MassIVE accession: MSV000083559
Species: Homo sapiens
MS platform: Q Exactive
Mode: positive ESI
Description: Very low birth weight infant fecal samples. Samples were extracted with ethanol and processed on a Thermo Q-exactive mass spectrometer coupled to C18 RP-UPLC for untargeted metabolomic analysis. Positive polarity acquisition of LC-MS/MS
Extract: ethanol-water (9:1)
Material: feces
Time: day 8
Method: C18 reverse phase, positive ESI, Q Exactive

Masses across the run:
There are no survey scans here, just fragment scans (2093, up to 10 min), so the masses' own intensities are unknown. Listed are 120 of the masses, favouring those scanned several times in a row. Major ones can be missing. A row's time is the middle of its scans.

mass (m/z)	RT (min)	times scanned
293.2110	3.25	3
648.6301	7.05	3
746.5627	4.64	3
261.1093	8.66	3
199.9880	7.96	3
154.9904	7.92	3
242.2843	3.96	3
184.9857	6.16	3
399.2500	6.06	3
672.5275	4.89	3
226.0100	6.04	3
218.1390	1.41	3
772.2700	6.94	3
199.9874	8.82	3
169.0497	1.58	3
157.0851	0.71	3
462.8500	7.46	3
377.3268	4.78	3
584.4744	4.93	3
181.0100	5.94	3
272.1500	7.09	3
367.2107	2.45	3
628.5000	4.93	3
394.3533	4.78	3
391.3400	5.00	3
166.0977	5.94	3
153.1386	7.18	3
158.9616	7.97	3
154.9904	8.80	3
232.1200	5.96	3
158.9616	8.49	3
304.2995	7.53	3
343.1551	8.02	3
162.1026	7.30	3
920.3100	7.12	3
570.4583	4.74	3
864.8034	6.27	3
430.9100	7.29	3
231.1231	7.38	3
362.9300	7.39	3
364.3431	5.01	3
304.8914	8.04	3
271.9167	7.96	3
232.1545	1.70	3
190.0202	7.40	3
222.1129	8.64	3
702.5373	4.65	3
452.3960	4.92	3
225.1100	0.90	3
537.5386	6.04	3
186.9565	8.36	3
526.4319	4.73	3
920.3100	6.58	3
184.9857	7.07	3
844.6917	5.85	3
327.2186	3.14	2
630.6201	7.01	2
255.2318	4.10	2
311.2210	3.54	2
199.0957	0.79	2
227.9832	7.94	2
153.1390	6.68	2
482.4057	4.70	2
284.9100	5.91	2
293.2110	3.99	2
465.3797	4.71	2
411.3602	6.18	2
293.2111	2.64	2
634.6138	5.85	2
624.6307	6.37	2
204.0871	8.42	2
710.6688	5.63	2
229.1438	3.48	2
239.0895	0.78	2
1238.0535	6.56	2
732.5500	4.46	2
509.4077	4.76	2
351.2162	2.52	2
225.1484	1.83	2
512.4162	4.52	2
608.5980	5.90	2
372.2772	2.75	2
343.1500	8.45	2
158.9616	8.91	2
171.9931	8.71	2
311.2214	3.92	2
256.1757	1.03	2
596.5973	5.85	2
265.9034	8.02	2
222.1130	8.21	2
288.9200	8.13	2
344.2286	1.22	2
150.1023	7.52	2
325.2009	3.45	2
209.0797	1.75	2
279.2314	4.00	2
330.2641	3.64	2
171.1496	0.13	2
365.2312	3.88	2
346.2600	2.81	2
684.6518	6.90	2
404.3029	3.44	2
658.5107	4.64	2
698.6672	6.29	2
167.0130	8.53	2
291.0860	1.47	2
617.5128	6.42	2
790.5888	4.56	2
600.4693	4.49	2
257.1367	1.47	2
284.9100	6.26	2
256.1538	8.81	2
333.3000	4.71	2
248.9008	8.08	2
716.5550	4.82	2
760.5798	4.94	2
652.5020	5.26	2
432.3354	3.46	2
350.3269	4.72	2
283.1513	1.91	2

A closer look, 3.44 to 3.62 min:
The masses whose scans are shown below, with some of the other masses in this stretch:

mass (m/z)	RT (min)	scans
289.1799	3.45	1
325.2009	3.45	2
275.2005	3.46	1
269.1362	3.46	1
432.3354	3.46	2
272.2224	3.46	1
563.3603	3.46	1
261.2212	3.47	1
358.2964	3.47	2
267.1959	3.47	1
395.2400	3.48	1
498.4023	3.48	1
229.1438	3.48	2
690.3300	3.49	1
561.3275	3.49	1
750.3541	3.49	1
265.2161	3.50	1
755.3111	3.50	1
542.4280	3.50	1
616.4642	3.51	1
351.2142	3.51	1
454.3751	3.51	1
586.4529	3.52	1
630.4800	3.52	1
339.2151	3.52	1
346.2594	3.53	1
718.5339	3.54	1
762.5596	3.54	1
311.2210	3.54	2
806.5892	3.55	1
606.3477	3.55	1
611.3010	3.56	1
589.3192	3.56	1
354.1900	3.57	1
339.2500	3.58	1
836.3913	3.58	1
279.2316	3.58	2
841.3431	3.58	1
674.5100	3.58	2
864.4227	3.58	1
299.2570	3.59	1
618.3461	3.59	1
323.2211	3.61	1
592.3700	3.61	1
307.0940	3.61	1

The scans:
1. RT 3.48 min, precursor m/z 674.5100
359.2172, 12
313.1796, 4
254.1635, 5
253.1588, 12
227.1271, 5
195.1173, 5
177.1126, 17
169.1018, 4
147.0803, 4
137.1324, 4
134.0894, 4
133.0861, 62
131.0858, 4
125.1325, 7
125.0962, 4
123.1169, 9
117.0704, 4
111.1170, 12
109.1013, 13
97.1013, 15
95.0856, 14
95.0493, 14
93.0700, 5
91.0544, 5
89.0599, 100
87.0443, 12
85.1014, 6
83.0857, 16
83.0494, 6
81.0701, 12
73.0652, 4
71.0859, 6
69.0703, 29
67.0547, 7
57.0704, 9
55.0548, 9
Tentatively CCCCCCCCCCCOCCOCCOCCOCCOCCOCCOCCOCCOCCOCCOCCO or a related isomer (C33H68O12, [M+NH4]+). (p = 0.51).
Annotated peaks:
  55.0548 C4H7+
  57.0704 C4H9+
  67.0547 C5H7+
  69.0703 C5H9+
  71.0859 C5H11+
  73.0652 C4H9O+
  81.0701 C6H9+
  83.0494 C5H7O+
  83.0857 C6H11+
  85.1014 C6H13+
  87.0443 C4H7O2+
  89.0599 C4H9O2+
  91.0544 C7H7+
  93.0700 C7H9+
  95.0493 C6H7O+
  95.0856 C7H11+
  97.1013 C7H13+
  109.1013 C8H13+
  111.1170 C8H15+
  117.0704 C9H9+
  123.1169 C9H15+
  125.0962 C8H13O+
  125.1325 C9H17+
  131.0858 C10H11+
  133.0861 C6H13O3+
  137.1324 C10H17+
  169.1018 C13H13+
  177.1126 C8H17O4+
  195.1173 C15H15+
  227.1271 C12H19O4+
  253.1588 C18H21O+
  313.1796 C20H25O3+

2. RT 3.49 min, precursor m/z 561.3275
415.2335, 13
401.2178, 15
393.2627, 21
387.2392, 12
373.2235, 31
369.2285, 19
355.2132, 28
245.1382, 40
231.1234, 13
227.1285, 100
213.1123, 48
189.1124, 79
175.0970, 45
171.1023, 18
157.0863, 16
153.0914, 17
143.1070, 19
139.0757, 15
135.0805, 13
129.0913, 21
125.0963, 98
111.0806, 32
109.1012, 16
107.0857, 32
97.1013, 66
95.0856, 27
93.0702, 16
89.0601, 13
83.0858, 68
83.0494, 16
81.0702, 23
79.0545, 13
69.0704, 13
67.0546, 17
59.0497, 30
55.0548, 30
Tentative composition C28H49O11+.
Annotated peaks:
  55.0548 C4H7+
  59.0497 C3H7O+
  67.0546 C5H7+
  69.0704 C5H9+
  79.0545 C6H7+
  81.0702 C6H9+
  83.0494 C5H7O+
  83.0858 C6H11+
  89.0601 C4H9O2+
  93.0702 C7H9+
  95.0856 C7H11+
  97.1013 C7H13+
  107.0857 C8H11+
  109.1012 C8H13+
  111.0806 C7H11O+
  125.0963 C8H13O+
  129.0913 C7H13O2+
  135.0805 C9H11O+
  139.0757 C8H11O2+
  143.1070 C8H15O2+
  153.0914 C9H13O2+
  157.0863 C8H13O3+
  171.1023 C9H15O3+
  175.0970 C8H15O4+
  189.1124 C9H17O4+
  213.1123 C11H17O4+
  227.1285 C12H19O4+
  231.1234 C11H19O5+
  245.1382 C12H21O5+
  355.2132 C19H31O6+
  369.2285 C20H33O6+
  373.2235 C19H33O7+
  387.2392 C20H35O7+
  393.2627 C23H37O5+
  401.2178 C20H33O8+
  415.2335 C21H35O8+

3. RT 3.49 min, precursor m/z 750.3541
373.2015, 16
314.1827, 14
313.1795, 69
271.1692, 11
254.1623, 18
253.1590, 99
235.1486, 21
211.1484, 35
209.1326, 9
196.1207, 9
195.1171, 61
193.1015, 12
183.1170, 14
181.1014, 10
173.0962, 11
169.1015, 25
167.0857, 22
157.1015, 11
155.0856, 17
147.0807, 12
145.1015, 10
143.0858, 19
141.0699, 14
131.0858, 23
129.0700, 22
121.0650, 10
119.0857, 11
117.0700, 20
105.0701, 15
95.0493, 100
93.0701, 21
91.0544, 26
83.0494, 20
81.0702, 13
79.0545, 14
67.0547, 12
Ion C34H56NO17+, likely [M+NH4]+ of C34H52O17; structure open. (p = 0.75).
Annotated peaks:
  67.0547 C5H7+
  79.0545 C6H7+
  81.0702 C6H9+
  83.0494 C5H7O+
  91.0544 C7H7+
  93.0701 C7H9+
  95.0493 C6H7O+
  105.0701 C8H9+
  117.0700 C9H9+
  119.0857 C9H11+
  121.0650 C8H9O+
  129.0700 C10H9+
  131.0858 C10H11+
  141.0699 C11H9+
  143.0858 C11H11+
  145.1015 C11H13+
  147.0807 C10H11O+
  155.0856 C12H11+
  157.1015 C12H13+
  167.0857 C13H11+
  169.1015 C13H13+
  173.0962 C12H13O+
  181.1014 C14H13+
  183.1170 C14H15+
  193.1015 C15H13+
  195.1171 C15H15+
  209.1326 C16H17+
  211.1484 C16H19+
  235.1486 C18H19+
  253.1590 C18H21O+
  271.1692 C18H23O2+
  313.1795 C20H25O3+
  373.2015 C22H29O5+

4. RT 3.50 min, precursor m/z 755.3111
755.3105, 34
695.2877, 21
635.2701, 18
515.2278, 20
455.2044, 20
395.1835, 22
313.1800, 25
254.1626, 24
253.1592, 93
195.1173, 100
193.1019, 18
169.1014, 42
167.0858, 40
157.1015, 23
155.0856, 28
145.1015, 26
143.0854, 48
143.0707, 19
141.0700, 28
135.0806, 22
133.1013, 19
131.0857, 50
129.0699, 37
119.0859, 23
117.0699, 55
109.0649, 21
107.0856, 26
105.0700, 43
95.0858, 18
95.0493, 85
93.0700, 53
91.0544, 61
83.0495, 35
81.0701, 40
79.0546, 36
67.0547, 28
Comes out with scan 3, and the two masses fit one molecule, C34H52O17, as [M+NH4]+ there and [M+Na]+ here. The ion is then C34H52NaO17+.
Annotated peaks:
  67.0547 C5H7+
  79.0546 C6H7+
  81.0701 C6H9+
  83.0495 C5H7O+
  91.0544 C7H7+
  93.0700 C7H9+
  95.0493 C6H7O+
  95.0858 C7H11+
  105.0700 C8H9+
  107.0856 C8H11+
  109.0649 C7H9O+
  117.0699 C9H9+
  119.0859 C9H11+
  129.0699 C10H9+
  131.0857 C10H11+
  133.1013 C10H13+
  135.0806 C9H11O+
  141.0700 C11H9+
  143.0707 C7H11O3+
  143.0854 C11H11+
  145.1015 C11H13+
  155.0856 C12H11+
  157.1015 C12H13+
  167.0858 C13H11+
  169.1014 C13H13+
  193.1019 C15H13+
  195.1173 C15H15+
  253.1592 C18H21O+
  455.2044 C24H32NaO7+
  515.2278 C26H36NaO9+
  695.2877 C32H48NaO15+
  755.3105 C34H52NaO17+ precursor

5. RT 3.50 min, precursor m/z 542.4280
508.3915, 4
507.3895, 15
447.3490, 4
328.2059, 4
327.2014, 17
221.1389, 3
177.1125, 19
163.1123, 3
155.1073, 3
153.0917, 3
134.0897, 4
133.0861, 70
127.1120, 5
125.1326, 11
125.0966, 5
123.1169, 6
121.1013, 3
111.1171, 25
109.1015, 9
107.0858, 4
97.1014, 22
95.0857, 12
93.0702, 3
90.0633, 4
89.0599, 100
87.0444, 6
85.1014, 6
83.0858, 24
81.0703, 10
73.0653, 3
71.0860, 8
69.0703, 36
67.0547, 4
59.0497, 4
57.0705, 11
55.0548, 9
Ion C27H60NO9+, likely [M+NH4]+ of C27H56O9; structure open. (p = 0.97). Likely class: Organooxygen compounds.
Chance of each structure for C27H56O9 [M+NH4]+:
  CCCCCCCCCCCC(O)COCCOCCOCCOCCOCCOCCOCCO (in silico) 0.09
  CCCCCCCCCCCCOCOCCOCCOCCOCCOCCOCCOCCO 0.05
  none of these 0.86
Annotated peaks:
  55.0548 C4H7+
  57.0705 C4H9+
  59.0497 C3H7O+
  67.0547 C5H7+
  69.0703 C5H9+
  71.0860 C5H11+
  81.0703 C6H9+
  83.0858 C6H11+
  85.1014 C6H13+
  87.0444 C4H7O2+
  89.0599 C4H9O2+
  95.0857 C7H11+
  97.1014 C7H13+
  107.0858 C8H11+
  109.1015 C8H13+
  111.1171 C8H15+
  123.1169 C9H15+
  125.0966 C8H13O+
  125.1326 C9H17+
  127.1120 C8H15O+
  133.0861 C6H13O3+
  177.1125 C8H17O4+
  327.2014 C14H31O8+
  507.3895 C27H55O8+

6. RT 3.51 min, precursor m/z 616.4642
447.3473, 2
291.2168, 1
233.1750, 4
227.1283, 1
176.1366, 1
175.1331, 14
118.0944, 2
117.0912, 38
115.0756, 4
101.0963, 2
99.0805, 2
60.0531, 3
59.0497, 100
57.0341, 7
[M+NH4]+ of C30H62O11, probably PPG (10), CC(O)COC(C)COC(C)COC(C)COC(C)COC(C)COC(C)COC(C)COC(C)COC(C)CO. (p = 0.81).
Chance of each structure for C30H62O11 [M+NH4]+:
  PPG (10), CC(O)COC(C)COC(C)COC(C)COC(C)COC(C)COC(C)COC(C)COC(C)COC(C)CO 0.81
  CC(O)COC(C)COC(C)COC(C)COC(C)COCC(C)OCC(C)OCC(C)OCC(C)OCC(C)O 0.06
  none of these 0.13
Annotated peaks:
  57.0341 C3H5O+
  59.0497 C3H7O+
  115.0756 C6H11O2+
  117.0912 C6H13O2+
  175.1331 C9H19O3+
  233.1750 C12H25O4+

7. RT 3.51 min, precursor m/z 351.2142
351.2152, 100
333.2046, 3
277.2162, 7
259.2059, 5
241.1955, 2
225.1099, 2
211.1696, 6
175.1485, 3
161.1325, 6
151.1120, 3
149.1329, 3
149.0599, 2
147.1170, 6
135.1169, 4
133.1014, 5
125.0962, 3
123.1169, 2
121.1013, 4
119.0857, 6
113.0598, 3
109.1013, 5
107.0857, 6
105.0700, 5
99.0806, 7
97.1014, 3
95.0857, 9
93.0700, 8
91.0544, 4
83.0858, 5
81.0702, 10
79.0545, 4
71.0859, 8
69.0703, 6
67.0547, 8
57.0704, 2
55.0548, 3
Tentative composition C18H32NaO5+. (p = 0.72).
Annotated peaks:
  55.0548 C4H7+
  57.0704 C4H9+
  67.0547 C5H7+
  69.0703 C5H9+
  71.0859 C5H11+
  79.0545 C6H7+
  81.0702 C6H9+
  83.0858 C6H11+
  91.0544 C7H7+
  93.0700 C7H9+
  95.0857 C7H11+
  97.1014 C7H13+
  99.0806 C6H11O+
  105.0700 C8H9+
  107.0857 C8H11+
  109.1013 C8H13+
  113.0598 C6H9O2+
  119.0857 C9H11+
  121.1013 C9H13+
  123.1169 C9H15+
  125.0962 C8H13O+
  133.1014 C10H13+
  135.1169 C10H15+
  147.1170 C11H15+
  149.0599 C9H9O2+
  149.1329 C11H17+
  151.1120 C10H15O+
  161.1325 C12H17+
  175.1485 C13H19+
  211.1696 C13H23O2+
  225.1099 C10H18NaO4+
  259.2059 C18H27O+
  277.2162 C18H29O2+
  333.2046 C18H30NaO4+
  351.2152 C18H32NaO5+ precursor

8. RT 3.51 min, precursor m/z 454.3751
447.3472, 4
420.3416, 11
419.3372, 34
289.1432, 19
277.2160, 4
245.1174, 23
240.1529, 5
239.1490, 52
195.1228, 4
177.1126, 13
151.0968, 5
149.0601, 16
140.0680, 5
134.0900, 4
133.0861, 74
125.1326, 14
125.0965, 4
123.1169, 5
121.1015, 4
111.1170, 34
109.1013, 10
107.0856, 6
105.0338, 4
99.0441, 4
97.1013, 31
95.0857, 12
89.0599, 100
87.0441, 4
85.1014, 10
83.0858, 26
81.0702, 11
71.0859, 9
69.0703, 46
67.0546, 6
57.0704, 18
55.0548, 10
Ion C23H52NO7+, likely [M+NH4]+ of C23H48O7; structure open. (p = 0.84).
Annotated peaks:
  55.0548 C4H7+
  57.0704 C4H9+
  67.0546 C5H7+
  69.0703 C5H9+
  71.0859 C5H11+
  81.0702 C6H9+
  83.0858 C6H11+
  85.1014 C6H13+
  89.0599 C4H9O2+
  95.0857 C7H11+
  97.1013 C7H13+
  107.0856 C8H11+
  109.1013 C8H13+
  111.1170 C8H15+
  123.1169 C9H15+
  125.0965 C8H13O+
  125.1326 C9H17+
  133.0861 C6H13O3+
  149.0601 C9H9O2+
  151.0968 C6H15O4+
  177.1126 C8H17O4+
  195.1228 C8H19O5+
  239.1490 C10H23O6+
  419.3372 C23H47O6+

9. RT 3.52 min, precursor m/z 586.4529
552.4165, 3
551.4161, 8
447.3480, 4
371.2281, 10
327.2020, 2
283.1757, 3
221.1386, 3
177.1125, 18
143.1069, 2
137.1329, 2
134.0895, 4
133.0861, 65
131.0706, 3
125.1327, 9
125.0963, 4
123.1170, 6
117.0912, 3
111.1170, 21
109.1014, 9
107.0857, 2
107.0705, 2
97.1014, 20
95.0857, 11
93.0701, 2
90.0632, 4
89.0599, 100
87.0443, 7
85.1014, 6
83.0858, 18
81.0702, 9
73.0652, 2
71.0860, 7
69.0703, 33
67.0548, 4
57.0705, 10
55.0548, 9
Ion C29H64NO10+, likely [M+NH4]+ of C29H60O10; structure open. (p = 0.98).
Chance of each structure for C29H60O10 [M+NH4]+:
  CCCCCCCCCCCC(O)COCCOCCOCCOCCOCCOCCOCCOCCO (in silico) 0.11
  CCCCCCCCCCCOCCOCCOCCOCCOCCOCCOCCOCCOCCO 0.05
  none of these 0.84
Annotated peaks:
  55.0548 C4H7+
  57.0705 C4H9+
  67.0548 C5H7+
  69.0703 C5H9+
  71.0860 C5H11+
  81.0702 C6H9+
  83.0858 C6H11+
  85.1014 C6H13+
  87.0443 C4H7O2+
  89.0599 C4H9O2+
  95.0857 C7H11+
  97.1014 C7H13+
  109.1014 C8H13+
  111.1170 C8H15+
  123.1170 C9H15+
  125.1327 C9H17+
  133.0861 C6H13O3+
  177.1125 C8H17O4+
  371.2281 C16H35O9+
  551.4161 C29H59O9+

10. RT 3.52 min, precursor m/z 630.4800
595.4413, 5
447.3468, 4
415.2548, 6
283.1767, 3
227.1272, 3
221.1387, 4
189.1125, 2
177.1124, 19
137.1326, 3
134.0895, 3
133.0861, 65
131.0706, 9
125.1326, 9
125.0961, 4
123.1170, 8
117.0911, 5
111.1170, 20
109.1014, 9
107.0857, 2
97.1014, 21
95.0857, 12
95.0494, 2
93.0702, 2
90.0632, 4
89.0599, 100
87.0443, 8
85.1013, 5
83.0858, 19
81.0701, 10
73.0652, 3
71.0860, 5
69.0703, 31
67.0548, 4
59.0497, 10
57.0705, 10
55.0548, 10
Ion C31H68NO11+, likely [M+NH4]+ of C31H64O11; structure open. (p = 0.96).
Chance of each structure for C31H64O11 [M+NH4]+:
  CCCCCCCCCCCC(O)COCCOCCOCCOCCOCCOCCOCCOCCOCCO (in silico) 0.07
  CCCCCCCCCCCOCCOCCOCCOCCOCCOCCOCCOCCOCCOCCO 0.03
  none of these 0.90
Annotated peaks:
  55.0548 C4H7+
  57.0705 C4H9+
  59.0497 C3H7O+
  67.0548 C5H7+
  69.0703 C5H9+
  71.0860 C5H11+
  81.0701 C6H9+
  83.0858 C6H11+
  85.1013 C6H13+
  87.0443 C4H7O2+
  89.0599 C4H9O2+
  95.0857 C7H11+
  97.1014 C7H13+
  109.1014 C8H13+
  111.1170 C8H15+
  117.0911 C6H13O2+
  123.1170 C9H15+
  125.1326 C9H17+
  131.0706 C6H11O3+
  133.0861 C6H13O3+
  177.1124 C8H17O4+
  415.2548 C18H39O10+
  595.4413 C31H63O10+

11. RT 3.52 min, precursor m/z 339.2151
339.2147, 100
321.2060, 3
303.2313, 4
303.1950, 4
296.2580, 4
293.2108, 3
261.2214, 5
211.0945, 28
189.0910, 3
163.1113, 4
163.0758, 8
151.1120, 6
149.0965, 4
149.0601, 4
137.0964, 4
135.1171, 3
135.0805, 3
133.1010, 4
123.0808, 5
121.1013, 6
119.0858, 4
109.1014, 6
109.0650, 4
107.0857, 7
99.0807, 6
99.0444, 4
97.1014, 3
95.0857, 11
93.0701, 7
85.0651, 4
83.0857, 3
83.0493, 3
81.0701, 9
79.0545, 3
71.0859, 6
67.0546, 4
Ion C19H31O5+, likely [M+H]+ of C19H30O5; structure open. A better scan would help confirm this. (p = 0.79).
Chance of each structure for C19H30O5 [M+H]+:
  idebenone, COC1=C(OC)C(=O)C(CCCCCCCCCCO)=C(C)C1=O 0.22
  none of these 0.78
Annotated peaks:
  67.0546 C5H7+
  71.0859 C5H11+
  79.0545 C6H7+
  81.0701 C6H9+
  83.0493 C5H7O+
  83.0857 C6H11+
  85.0651 C5H9O+
  93.0701 C7H9+
  95.0857 C7H11+
  97.1014 C7H13+
  99.0444 C5H7O2+
  99.0807 C6H11O+
  107.0857 C8H11+
  109.0650 C7H9O+
  109.1014 C8H13+
  119.0858 C9H11+
  121.1013 C9H13+
  123.0808 C8H11O+
  133.1010 C10H13+
  135.0805 C9H11O+
  135.1171 C10H15+
  137.0964 C9H13O+
  149.0601 C9H9O2+
  149.0965 C10H13O+
  151.1120 C10H15O+
  163.0758 C10H11O2+
  163.1113 C11H15O+
  261.2214 C18H29O+
  293.2108 C18H29O3+
  303.1950 C19H27O3+
  321.2060 C19H29O4+
  339.2147 C19H31O5+ precursor

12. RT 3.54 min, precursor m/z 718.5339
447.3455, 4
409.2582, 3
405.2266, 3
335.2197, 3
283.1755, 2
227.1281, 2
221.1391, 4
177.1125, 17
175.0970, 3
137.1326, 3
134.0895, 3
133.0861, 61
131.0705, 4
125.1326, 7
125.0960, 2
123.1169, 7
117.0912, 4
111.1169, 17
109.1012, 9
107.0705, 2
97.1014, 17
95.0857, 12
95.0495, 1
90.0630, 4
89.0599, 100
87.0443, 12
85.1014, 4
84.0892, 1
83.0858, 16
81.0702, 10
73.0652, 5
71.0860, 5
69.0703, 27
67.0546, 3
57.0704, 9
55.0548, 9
Tentatively CCCCCCCCCCCOCCOCCOCCOCCOCCOCCOCCOCCOCCOCCOCCOCCO or a related isomer (C35H72O13, [M+NH4]+). (p = 0.52).
Chance of each structure for C35H72O13 [M+NH4]+:
  CCCCCCCCCCCOCCOCCOCCOCCOCCOCCOCCOCCOCCOCCOCCOCCO 0.24
  none of these 0.76
Annotated peaks:
  55.0548 C4H7+
  57.0704 C4H9+
  69.0703 C5H9+
  71.0860 C5H11+
  73.0652 C4H9O+
  81.0702 C6H9+
  83.0858 C6H11+
  85.1014 C6H13+
  87.0443 C4H7O2+
  89.0599 C4H9O2+
  95.0857 C7H11+
  97.1014 C7H13+
  109.1012 C8H13+
  111.1169 C8H15+
  117.0912 C6H13O2+
  123.1169 C9H15+
  125.1326 C9H17+
  131.0705 C6H11O3+
  133.0861 C6H13O3+
  177.1125 C8H17O4+

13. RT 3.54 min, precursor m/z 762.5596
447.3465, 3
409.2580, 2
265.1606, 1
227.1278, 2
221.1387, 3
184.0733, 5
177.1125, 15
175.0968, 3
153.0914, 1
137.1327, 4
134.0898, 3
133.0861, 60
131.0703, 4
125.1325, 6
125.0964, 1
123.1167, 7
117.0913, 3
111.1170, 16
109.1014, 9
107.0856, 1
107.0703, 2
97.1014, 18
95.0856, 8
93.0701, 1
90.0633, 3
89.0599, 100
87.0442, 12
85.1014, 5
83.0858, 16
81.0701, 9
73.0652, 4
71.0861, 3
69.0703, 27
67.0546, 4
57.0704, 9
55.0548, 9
Tentative composition C37H80NO14+. (p = 0.67).
Annotated peaks:
  55.0548 C4H7+
  57.0704 C4H9+
  67.0546 C5H7+
  69.0703 C5H9+
  73.0652 C4H9O+
  81.0701 C6H9+
  83.0858 C6H11+
  85.1014 C6H13+
  87.0442 C4H7O2+
  89.0599 C4H9O2+
  95.0856 C7H11+
  97.1014 C7H13+
  109.1014 C8H13+
  111.1170 C8H15+
  123.1167 C9H15+
  125.1325 C9H17+
  133.0861 C6H13O3+
  177.1125 C8H17O4+

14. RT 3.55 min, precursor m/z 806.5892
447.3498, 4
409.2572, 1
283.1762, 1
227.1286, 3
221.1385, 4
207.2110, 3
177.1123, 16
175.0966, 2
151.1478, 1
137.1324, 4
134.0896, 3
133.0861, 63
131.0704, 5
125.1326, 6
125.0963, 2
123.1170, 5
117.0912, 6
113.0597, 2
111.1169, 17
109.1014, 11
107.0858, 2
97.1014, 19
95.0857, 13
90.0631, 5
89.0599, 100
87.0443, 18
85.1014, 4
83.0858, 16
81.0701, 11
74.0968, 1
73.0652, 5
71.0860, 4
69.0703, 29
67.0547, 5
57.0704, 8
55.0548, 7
Tentative composition C39H84NO15+. A better scan would help confirm this. (p = 0.70).
Annotated peaks:
  55.0548 C4H7+
  57.0704 C4H9+
  67.0547 C5H7+
  69.0703 C5H9+
  71.0860 C5H11+
  73.0652 C4H9O+
  81.0701 C6H9+
  83.0858 C6H11+
  87.0443 C4H7O2+
  89.0599 C4H9O2+
  95.0857 C7H11+
  97.1014 C7H13+
  109.1014 C8H13+
  111.1169 C8H15+
  117.0912 C6H13O2+
  123.1170 C9H15+
  125.1326 C9H17+
  131.0704 C6H11O3+
  133.0861 C6H13O3+
  177.1123 C8H17O4+
  221.1385 C10H21O5+

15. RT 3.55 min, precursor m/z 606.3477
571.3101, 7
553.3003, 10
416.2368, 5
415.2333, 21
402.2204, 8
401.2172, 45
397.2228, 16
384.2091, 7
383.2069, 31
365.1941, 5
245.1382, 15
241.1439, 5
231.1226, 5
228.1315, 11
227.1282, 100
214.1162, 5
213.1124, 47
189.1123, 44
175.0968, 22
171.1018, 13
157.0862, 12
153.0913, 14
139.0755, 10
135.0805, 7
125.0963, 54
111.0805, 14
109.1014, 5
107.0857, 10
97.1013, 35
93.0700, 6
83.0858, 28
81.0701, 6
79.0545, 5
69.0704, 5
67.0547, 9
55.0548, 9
Tentative composition C29H52NO12+.
Annotated peaks:
  55.0548 C4H7+
  67.0547 C5H7+
  69.0704 C5H9+
  79.0545 C6H7+
  81.0701 C6H9+
  83.0858 C6H11+
  93.0700 C7H9+
  97.1013 C7H13+
  107.0857 C8H11+
  109.1014 C8H13+
  111.0805 C7H11O+
  125.0963 C8H13O+
  135.0805 C9H11O+
  139.0755 C8H11O2+
  153.0913 C9H13O2+
  157.0862 C8H13O3+
  171.1018 C9H15O3+
  175.0968 C8H15O4+
  189.1123 C9H17O4+
  213.1124 C11H17O4+
  227.1282 C12H19O4+
  231.1226 C11H19O5+
  241.1439 C13H21O4+
  245.1382 C12H21O5+
  383.2069 C20H31O7+
  397.2228 C21H33O7+
  401.2172 C20H33O8+
  415.2333 C21H35O8+
  553.3003 C29H45O10+
  571.3101 C29H47O11+

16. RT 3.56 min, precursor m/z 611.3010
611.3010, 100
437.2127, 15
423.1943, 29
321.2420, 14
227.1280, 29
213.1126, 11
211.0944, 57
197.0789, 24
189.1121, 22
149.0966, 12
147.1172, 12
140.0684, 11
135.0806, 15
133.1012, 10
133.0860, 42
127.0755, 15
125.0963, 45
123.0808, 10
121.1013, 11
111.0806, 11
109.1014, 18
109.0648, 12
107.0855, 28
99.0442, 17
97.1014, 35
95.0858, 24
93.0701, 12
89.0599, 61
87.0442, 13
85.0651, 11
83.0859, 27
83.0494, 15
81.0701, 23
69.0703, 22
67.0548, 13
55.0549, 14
Tentative composition C29H48NaO12+.
Annotated peaks:
  55.0549 C4H7+
  67.0548 C5H7+
  69.0703 C5H9+
  81.0701 C6H9+
  83.0494 C5H7O+
  83.0859 C6H11+
  85.0651 C5H9O+
  87.0442 C4H7O2+
  89.0599 C4H9O2+
  93.0701 C7H9+
  95.0858 C7H11+
  97.1014 C7H13+
  99.0442 C5H7O2+
  107.0855 C8H11+
  109.0648 C7H9O+
  109.1014 C8H13+
  111.0806 C7H11O+
  121.1013 C9H13+
  123.0808 C8H11O+
  125.0963 C8H13O+
  127.0755 C7H11O2+
  133.0860 C6H13O3+
  133.1012 C10H13+
  135.0806 C9H11O+
  147.1172 C11H15+
  149.0966 C10H13O+
  189.1121 C9H17O4+
  197.0789 C8H14NaO4+
  211.0944 C9H16NaO4+
  213.1126 C11H17O4+
  227.1280 C12H19O4+
  437.2127 C21H34NaO8+
  611.3010 C29H48NaO12+ precursor

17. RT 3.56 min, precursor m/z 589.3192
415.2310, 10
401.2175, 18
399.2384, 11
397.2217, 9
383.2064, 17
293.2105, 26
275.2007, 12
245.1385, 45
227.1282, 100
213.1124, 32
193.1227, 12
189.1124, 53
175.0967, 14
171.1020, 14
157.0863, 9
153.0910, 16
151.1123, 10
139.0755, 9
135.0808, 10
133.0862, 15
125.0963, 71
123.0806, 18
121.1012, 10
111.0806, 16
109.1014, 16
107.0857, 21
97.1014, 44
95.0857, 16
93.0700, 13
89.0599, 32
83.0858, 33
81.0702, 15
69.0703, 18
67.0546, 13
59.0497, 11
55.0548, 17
Tentative composition C29H49O12+. This ion alone may not settle the call. (p = 0.68).
Annotated peaks:
  55.0548 C4H7+
  59.0497 C3H7O+
  67.0546 C5H7+
  69.0703 C5H9+
  81.0702 C6H9+
  83.0858 C6H11+
  89.0599 C4H9O2+
  93.0700 C7H9+
  95.0857 C7H11+
  97.1014 C7H13+
  107.0857 C8H11+
  109.1014 C8H13+
  111.0806 C7H11O+
  121.1012 C9H13+
  123.0806 C8H11O+
  125.0963 C8H13O+
  133.0862 C6H13O3+
  135.0808 C9H11O+
  139.0755 C8H11O2+
  151.1123 C10H15O+
  153.0910 C9H13O2+
  157.0863 C8H13O3+
  171.1020 C9H15O3+
  175.0967 C8H15O4+
  189.1124 C9H17O4+
  193.1227 C12H17O2+
  213.1124 C11H17O4+
  227.1282 C12H19O4+
  245.1385 C12H21O5+
  275.2007 C18H27O2+
  293.2105 C18H29O3+
  383.2064 C20H31O7+
  397.2217 C21H33O7+
  399.2384 C21H35O7+
  401.2175 C20H33O8+
  415.2310 C21H35O8+

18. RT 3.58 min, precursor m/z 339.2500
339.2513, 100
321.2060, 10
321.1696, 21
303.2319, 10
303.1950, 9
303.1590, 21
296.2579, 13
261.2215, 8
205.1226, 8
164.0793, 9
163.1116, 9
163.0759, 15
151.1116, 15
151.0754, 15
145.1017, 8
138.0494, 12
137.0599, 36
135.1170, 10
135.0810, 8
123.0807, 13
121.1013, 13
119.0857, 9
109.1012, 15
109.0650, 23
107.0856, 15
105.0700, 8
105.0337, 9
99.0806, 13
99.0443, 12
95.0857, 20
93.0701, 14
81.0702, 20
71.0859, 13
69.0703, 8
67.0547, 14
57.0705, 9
Ion C18H36NaO4+, likely [M+Na]+ of C18H36O4; structure open. This ion alone may not settle the call. (p = 0.71).
Annotated peaks:
  57.0705 C4H9+
  67.0547 C5H7+
  69.0703 C5H9+
  71.0859 C5H11+
  81.0702 C6H9+
  93.0701 C7H9+
  95.0857 C7H11+
  99.0443 C5H7O2+
  99.0806 C6H11O+
  105.0700 C8H9+
  107.0856 C8H11+
  109.0650 C7H9O+
  109.1012 C8H13+
  119.0857 C9H11+
  121.1013 C9H13+
  123.0807 C8H11O+
  135.0810 C9H11O+
  135.1170 C10H15+
  145.1017 C11H13+
  151.1116 C10H15O+
  163.1116 C11H15O+
  261.2215 C18H29O+
  339.2513 C18H36NaO4+ precursor

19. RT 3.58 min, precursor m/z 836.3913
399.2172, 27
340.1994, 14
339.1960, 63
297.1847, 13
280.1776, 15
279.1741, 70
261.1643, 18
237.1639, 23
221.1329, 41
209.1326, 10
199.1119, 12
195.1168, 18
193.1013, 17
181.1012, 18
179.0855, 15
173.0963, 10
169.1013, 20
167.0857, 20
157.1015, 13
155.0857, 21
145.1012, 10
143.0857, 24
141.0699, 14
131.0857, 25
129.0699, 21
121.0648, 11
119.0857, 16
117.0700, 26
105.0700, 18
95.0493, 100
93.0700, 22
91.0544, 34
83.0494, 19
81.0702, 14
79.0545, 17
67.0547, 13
Fragments with one fitting formula: 169.1013 C13H13+, 157.1015 C12H13+, 155.0857 C12H11+, 145.1012 C11H13+, 143.0857 C11H11+, 141.0699 C11H9+, 131.0857 C10H11+, 129.0699 C10H9+, 119.0857 C9H11+, 117.0700 C9H9+, 105.0700 C8H9+, 93.0700 C7H9+, 91.0544 C7H7+, 81.0702 C6H9+, 79.0545 C6H7+, 67.0547 C5H7+. Possible markers: 91.0544 (benzyl or tropylium). No confident formula. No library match.

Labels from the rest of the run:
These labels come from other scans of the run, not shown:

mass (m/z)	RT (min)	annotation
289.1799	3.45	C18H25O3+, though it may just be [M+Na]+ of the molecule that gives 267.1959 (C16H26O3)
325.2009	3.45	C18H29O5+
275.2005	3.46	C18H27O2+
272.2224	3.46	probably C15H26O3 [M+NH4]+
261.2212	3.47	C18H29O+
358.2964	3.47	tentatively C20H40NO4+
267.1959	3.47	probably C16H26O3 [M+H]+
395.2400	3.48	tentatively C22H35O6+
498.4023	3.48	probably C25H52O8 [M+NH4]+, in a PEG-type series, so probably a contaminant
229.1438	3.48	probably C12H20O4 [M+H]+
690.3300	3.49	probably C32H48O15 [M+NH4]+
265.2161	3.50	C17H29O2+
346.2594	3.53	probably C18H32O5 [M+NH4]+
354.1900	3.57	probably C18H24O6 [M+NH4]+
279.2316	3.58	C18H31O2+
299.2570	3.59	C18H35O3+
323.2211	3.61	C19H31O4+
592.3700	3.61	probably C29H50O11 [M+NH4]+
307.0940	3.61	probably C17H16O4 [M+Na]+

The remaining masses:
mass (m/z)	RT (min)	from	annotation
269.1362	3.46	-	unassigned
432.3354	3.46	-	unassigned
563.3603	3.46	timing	probably [M+K]+ of the molecule that gives 542.4280 (C27H56O9), in a PEG-type series, so probably a contaminant
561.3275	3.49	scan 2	tentatively C28H49O11+
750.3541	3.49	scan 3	probably C34H52O17 [M+NH4]+
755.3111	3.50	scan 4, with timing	probably [M+Na]+ of the molecule that gives 750.3541 (C34H52O17)
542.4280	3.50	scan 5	probably C27H56O9 [M+NH4]+, in a PEG-type series, so probably a contaminant
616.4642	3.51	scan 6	likely PPG (10), C30H62O11 [M+NH4]+, usually a lab contaminant
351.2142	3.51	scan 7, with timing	probably [M+Na]+ of the molecule that gives 346.2594 (C18H32O5)
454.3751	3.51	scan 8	probably C23H48O7 [M+NH4]+, in a PEG-type series, so probably a contaminant
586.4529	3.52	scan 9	probably C29H60O10 [M+NH4]+, in a PEG-type series, so probably a contaminant
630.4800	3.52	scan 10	probably C31H64O11 [M+NH4]+, in a PEG-type series, so probably a contaminant
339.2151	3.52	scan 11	probably C19H30O5 [M+H]+
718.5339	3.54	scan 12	tentatively CCCCCCCCCCCOCCOCCOCCOCCOCCOCCOCCOCCOCCOCCOCCOCCO or an isomer, C35H72O13 [M+NH4]+, usually a lab contaminant
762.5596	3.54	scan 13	tentatively C37H80NO14+, in a PEG-type series, so probably a contaminant
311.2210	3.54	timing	probably [M+H-H2O]+ of the molecule that gives 346.2594 (C18H32O5)
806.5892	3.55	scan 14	tentatively C39H84NO15+, in a PEG-type series, so probably a contaminant
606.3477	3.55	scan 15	tentatively C29H52NO12+
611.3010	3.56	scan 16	tentatively C29H48NaO12+
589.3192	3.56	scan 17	tentatively C29H49O12+
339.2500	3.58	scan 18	probably C18H36O4 [M+Na]+
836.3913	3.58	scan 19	unassigned
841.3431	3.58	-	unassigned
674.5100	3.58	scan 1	tentatively CCCCCCCCCCCOCCOCCOCCOCCOCCOCCOCCOCCOCCOCCOCCO or an isomer, C33H68O12 [M+NH4]+, usually a lab contaminant
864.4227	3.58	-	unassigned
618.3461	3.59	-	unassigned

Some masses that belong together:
- At 3.49 min, 2 masses probably come from one molecule, C34H52O17: 750.3541 [M+NH4]+ and 755.3111 [M+Na]+.
- At 3.50 min, 2 masses probably come from one molecule, C27H56O9, in a PEG-type series, so probably a contaminant: 542.4280 [M+NH4]+ and 563.3603 [M+K]+.
- At 3.53 min, 3 masses probably come from one molecule, C18H32O5: 346.2594 [M+NH4]+, 351.2142 [M+Na]+ and 311.2210 [M+H-H2O]+.